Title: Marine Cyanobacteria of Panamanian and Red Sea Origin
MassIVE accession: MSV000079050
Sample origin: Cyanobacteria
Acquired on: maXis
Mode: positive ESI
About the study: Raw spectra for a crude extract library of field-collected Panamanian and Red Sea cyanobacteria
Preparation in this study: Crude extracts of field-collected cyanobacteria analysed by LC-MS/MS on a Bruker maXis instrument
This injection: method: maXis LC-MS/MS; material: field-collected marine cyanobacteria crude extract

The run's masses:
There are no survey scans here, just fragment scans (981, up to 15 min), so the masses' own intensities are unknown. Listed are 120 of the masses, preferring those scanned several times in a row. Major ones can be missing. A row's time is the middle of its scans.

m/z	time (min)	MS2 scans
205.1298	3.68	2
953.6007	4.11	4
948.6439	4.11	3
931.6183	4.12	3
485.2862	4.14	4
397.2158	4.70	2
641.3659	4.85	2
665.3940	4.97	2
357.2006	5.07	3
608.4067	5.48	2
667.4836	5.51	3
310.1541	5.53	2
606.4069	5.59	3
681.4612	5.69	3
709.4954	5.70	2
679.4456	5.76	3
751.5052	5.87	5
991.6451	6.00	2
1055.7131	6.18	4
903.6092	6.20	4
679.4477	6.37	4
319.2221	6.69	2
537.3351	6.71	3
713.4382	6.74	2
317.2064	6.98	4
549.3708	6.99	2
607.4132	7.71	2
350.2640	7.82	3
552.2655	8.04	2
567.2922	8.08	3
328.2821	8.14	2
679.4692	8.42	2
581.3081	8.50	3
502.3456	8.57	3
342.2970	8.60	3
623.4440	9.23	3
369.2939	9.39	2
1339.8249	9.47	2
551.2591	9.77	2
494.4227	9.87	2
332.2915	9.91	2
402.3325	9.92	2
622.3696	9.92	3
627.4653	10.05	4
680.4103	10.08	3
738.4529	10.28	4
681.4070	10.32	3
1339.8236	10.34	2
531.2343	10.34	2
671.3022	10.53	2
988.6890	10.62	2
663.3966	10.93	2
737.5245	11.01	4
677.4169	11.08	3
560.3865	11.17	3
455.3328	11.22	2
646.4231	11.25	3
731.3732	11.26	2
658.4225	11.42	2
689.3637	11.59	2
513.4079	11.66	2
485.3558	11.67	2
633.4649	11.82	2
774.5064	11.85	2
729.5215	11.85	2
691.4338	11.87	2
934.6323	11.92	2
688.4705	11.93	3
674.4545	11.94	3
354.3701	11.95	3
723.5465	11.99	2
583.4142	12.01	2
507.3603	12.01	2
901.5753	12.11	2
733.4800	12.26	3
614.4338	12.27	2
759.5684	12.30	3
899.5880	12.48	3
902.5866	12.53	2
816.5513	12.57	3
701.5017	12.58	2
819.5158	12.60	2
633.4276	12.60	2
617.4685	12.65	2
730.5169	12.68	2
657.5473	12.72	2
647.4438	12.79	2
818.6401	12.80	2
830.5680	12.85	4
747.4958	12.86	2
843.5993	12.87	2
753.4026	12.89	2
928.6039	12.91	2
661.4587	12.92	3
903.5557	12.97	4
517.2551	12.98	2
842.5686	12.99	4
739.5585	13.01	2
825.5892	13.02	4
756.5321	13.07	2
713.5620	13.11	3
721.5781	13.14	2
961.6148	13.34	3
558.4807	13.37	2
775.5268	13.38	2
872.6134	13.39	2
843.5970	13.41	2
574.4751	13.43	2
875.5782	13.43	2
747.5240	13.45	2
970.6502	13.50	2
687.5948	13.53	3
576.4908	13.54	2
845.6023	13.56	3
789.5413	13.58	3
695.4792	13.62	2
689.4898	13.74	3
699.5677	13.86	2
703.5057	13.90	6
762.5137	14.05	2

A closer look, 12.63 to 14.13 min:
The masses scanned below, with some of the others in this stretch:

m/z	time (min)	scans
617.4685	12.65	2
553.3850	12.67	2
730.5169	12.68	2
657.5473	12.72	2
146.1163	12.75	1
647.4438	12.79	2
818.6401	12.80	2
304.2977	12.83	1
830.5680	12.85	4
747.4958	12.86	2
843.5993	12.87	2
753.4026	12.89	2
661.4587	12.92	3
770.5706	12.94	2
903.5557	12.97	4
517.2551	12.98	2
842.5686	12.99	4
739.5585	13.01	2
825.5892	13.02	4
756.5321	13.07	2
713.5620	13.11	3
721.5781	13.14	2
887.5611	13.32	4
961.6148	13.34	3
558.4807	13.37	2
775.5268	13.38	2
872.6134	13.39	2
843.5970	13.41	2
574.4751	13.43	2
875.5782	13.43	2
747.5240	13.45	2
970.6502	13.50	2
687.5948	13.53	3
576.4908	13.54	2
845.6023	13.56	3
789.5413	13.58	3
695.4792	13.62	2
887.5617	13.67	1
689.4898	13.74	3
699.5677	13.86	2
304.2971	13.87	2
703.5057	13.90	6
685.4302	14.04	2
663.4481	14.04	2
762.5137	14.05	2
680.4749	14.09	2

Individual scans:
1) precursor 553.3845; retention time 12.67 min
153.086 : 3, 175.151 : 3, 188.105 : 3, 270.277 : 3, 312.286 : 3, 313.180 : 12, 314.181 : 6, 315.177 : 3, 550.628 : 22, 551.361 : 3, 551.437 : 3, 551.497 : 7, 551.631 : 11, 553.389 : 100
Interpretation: Tentative composition C30H58NaO5S+. This scan alone may not settle the call.

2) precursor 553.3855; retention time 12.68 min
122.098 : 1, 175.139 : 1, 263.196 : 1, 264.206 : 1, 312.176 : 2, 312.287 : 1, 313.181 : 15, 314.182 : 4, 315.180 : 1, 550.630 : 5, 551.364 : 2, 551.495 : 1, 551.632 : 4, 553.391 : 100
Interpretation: [M+Na]+ of C30H58O5S; a weak lead is CCCCCCCCCCCCOC(=O)CCSCCC(=O)OCCCCCCC(O)CCCCC or something close to it. This ion alone may not settle the call. Confidence 0.67.
Assigned peaks: 553.391 precursor; 263.196 C15H28NaO2+

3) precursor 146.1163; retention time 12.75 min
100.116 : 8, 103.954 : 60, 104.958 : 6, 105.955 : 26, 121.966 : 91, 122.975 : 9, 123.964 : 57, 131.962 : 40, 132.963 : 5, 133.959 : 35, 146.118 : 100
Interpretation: Likely inorganic or metal-containing ion. Confidence 0.80.

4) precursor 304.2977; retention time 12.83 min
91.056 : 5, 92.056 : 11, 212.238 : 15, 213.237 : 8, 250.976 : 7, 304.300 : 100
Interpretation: The ion is C21H38N+.

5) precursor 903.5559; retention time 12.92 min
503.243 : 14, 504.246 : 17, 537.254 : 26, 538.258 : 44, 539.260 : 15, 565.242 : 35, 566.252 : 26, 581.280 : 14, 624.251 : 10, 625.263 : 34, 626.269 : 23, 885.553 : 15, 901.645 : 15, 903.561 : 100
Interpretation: [M+H]+ of C55H74N4O7; a weak lead is C=Cc1c(C)c2cc3nc(c4c5nc(cc6[nH]c(cc1[nH]2)c(C)c6CC)C(C)=C5C(=O)OC4(O)C(=O)OC)C(CCC(=O)OCC=C(C)CCCC(C)CCCC(C)CCCC(C)C)C3C or something close to it. This scan alone may not settle the call. Confidence 0.54.
Assigned peaks: 903.561 precursor; 885.553 C55H73N4O6+ (H2O lost); 625.263 C35H37N4O7+; 581.280 C34H37N4O5+; 566.252 C35H36NO6+; 565.242 C33H33N4O5+; 504.246 C29H34N3O5+

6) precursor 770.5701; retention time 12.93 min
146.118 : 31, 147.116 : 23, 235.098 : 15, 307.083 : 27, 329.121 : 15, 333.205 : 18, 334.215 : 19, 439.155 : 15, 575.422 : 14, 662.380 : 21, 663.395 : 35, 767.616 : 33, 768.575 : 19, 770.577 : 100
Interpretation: Tentative composition C43H81NO8P+.

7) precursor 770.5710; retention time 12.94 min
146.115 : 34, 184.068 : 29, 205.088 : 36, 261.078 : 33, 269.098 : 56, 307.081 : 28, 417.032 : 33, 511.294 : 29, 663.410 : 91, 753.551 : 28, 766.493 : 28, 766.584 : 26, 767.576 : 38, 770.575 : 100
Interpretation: Tentative composition C43H81NO8P+.

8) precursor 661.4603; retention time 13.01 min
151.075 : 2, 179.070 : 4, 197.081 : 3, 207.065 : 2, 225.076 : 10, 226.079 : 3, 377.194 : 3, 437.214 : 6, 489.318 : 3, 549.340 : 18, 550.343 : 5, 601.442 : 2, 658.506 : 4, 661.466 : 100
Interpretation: Tentative composition C37H66NaO8+. Confidence 0.57.
Assigned peaks: 661.466 precursor; 601.442 C35H62NaO6+ (C2H4O2 lost); 549.340 C29H50NaO8+; 489.318 C27H46NaO6+; 437.214 C21H34NaO8+; 377.194 C19H30NaO6+; 197.081 C10H13O4+; 151.075 C9H11O2+

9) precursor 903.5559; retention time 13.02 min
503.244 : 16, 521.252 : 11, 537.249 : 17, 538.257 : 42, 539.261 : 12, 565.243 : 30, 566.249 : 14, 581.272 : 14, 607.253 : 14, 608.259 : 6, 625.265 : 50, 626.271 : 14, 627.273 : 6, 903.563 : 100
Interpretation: [M+H]+ of C55H74N4O7; a weak lead is C=Cc1c(C)c2cc3nc(c4c5nc(cc6[nH]c(cc1[nH]2)c(C)c6CC)C(C)=C5C(=O)OC4(O)C(=O)OC)C(CCC(=O)OCC=C(C)CCCC(C)CCCC(C)CCCC(C)C)C3C or something close to it. This scan alone may not settle the call. Confidence 0.55.
Assigned peaks: 903.563 precursor; 625.265 C35H37N4O7+; 607.253 C35H35N4O6+; 581.272 C34H37N4O5+; 565.243 C33H33N4O5+; 537.249 C32H33N4O4+

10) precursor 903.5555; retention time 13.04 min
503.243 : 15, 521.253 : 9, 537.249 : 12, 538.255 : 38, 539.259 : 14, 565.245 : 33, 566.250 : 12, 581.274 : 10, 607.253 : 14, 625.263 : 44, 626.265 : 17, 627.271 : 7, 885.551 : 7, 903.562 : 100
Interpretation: [M+H]+ of C55H74N4O7; a weak lead is C=Cc1c(C)c2cc3nc(c4c5nc(cc6[nH]c(cc1[nH]2)c(C)c6CC)C(C)=C5C(=O)OC4(O)C(=O)OC)C(CCC(=O)OCC=C(C)CCCC(C)CCCC(C)CCCC(C)C)C3C or something close to it. This scan alone may not settle the call. Confidence 0.54.
Assigned peaks: 903.562 precursor; 885.551 C55H73N4O6+ (H2O lost); 625.263 C35H37N4O7+; 607.253 C35H35N4O6+; 581.274 C34H37N4O5+; 565.245 C33H33N4O5+; 537.249 C32H33N4O4+

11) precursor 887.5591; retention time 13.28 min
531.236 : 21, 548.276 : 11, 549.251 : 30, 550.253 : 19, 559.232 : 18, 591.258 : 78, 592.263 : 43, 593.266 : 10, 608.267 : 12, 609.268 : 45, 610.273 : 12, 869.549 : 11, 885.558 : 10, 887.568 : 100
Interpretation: Tentative composition C55H73N4O6+. What was isolated is the M+2 isotope of that ion. Confidence 0.57.

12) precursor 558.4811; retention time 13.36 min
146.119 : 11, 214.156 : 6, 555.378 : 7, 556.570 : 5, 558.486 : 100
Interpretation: Tentatively the lipid Cer 34:2;O2 (C34H65NO3, [M+Na]+). This ion alone may not settle the call. Confidence 0.56.
Assigned peaks: 558.486 precursor; 214.156 C13H21NNa+; 146.119 C7H16NO2+

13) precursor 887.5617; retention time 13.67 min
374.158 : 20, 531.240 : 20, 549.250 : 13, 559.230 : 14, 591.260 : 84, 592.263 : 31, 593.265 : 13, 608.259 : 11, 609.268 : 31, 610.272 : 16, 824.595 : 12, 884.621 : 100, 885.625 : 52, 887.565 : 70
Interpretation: Tentative composition C55H73N4O6+. What was isolated is the M+2 isotope of that ion. Confidence 0.56.

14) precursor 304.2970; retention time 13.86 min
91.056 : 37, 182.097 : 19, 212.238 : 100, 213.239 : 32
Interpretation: The ion is C21H38N+. Confidence 0.98. Class: Benzene and substituted derivatives.
Assigned peaks: 212.238 C14H30N+ (C7H8 lost); 91.056 C7H7+

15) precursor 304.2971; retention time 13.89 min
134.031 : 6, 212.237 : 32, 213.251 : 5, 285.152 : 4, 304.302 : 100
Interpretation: Tentative composition C21H38N+. Confidence 0.61.
Assigned peaks: 304.302 precursor; 212.237 C14H30N+ (C7H8 lost)

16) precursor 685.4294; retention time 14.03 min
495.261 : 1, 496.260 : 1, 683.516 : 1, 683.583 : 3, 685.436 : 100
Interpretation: Tentative composition C42H63NaO4P+. This ion alone may not settle the call.

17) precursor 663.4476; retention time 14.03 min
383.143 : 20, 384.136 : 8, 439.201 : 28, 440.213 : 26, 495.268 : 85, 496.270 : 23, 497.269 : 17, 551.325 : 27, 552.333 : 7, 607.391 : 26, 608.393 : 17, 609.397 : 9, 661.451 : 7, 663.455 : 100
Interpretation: [M+H]+ of C42H63O4P, probably Tris(2,4-di-tert-butylphenyl)phosphate, CC(C)(C)c1ccc(OP(=O)(Oc2ccc(C(C)(C)C)cc2C(C)(C)C)Oc2ccc(C(C)(C)C)cc2C(C)(C)C)c(C(C)(C)C)c1. Confidence 0.82.
Assigned peaks: 663.455 precursor; 607.391 C38H56O4P+ (C4H8 lost); 551.325 C34H48O4P+; 495.268 C30H40O4P+; 439.201 C26H32O4P+; 383.143 C22H24O4P+
Structure candidates for C42H63O4P [M+H]+, most likely first: 0.82 Tris(2,4-di-tert-butylphenyl)phosphate, CC(C)(C)c1ccc(OP(=O)(Oc2ccc(C(C)(C)C)cc2C(C)(C)C)Oc2ccc(C(C)(C)C)cc2C(C)(C)C)c(C(C)(C)C)c1; 0.18 other

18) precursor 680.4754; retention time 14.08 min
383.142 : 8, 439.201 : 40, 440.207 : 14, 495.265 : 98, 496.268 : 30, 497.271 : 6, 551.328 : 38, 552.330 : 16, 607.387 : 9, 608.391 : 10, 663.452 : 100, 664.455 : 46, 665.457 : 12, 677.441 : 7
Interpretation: Elutes with scan 17, and the two masses fit one molecule, C42H63O4P, as [M+H]+ there and [M+NH4]+ here. That would make the ion C42H67NO4P+.
Assigned peaks: 663.452 C42H64O4P+ (NH3 lost); 608.391 C37H55NO4P+ (C5H12 lost); 607.387 C38H56O4P+ (C4H11N lost); 551.328 C34H48O4P+; 495.265 C30H40O4P+; 439.201 C26H32O4P+; 383.142 C22H24O4P+

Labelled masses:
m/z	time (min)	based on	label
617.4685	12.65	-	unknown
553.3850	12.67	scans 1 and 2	tentatively CCCCCCCCCCCCOC(=O)CCSCCC(=O)OCCCCCCC(O)CCCCC or an isomer, C30H58O5S [M+Na]+, usually a lab contaminant
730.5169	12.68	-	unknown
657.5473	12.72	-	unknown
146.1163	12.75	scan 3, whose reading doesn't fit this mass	unknown
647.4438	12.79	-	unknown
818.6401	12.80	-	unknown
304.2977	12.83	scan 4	probably C21H38N+
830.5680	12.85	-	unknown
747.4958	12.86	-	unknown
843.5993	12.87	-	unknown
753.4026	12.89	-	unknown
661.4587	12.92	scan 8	tentatively C37H66NaO8+
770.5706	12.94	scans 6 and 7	tentatively C43H81NO8P+
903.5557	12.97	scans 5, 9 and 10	tentatively C=Cc1c(C)c2cc3nc(c4c5nc(cc6[nH]c(cc1[nH]2)c(C)c6CC)C(C)=C5C(=O)OC4(O)C(=O)OC)C(CCC(=O)OCC=C(C)CCCC(C)CCCC(C)CCCC(C)C)C3C or an isomer, C55H74N4O7 [M+H]+
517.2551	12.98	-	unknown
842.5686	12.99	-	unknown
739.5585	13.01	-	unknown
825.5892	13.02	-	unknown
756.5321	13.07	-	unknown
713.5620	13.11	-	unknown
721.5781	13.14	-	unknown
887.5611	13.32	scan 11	perhaps an isotope peak of C55H73N4O6+
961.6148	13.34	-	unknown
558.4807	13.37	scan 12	tentatively Cer 34:2;O2, C34H65NO3 [M+Na]+
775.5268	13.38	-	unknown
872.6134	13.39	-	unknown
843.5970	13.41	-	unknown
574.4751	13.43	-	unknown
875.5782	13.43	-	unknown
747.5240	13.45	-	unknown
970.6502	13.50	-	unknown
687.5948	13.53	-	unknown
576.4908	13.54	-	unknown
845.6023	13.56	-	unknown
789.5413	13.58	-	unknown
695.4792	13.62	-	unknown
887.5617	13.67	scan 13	perhaps an isotope peak of C55H73N4O6+
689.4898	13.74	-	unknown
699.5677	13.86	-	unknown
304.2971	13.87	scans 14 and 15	C21H38N+
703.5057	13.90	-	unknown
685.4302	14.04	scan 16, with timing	probably [M+Na]+ of the molecule that gives 663.4481 (likely Tris(2,4-di-tert-butylphenyl)phosphate), usually a lab contaminant
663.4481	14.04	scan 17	likely Tris(2,4-di-tert-butylphenyl)phosphate, C42H63O4P [M+H]+, usually a lab contaminant
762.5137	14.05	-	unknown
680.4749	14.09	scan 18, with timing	probably [M+NH4]+ of the molecule that gives 663.4481 (likely Tris(2,4-di-tert-butylphenyl)phosphate), usually a lab contaminant

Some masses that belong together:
- At 14.04 min, 3 masses probably come from one molecule, likely Tris(2,4-di-tert-butylphenyl)phosphate (C42H63O4P), usually a lab contaminant: 663.4481 [M+H]+, 685.4302 [M+Na]+ and 680.4749 [M+NH4]+.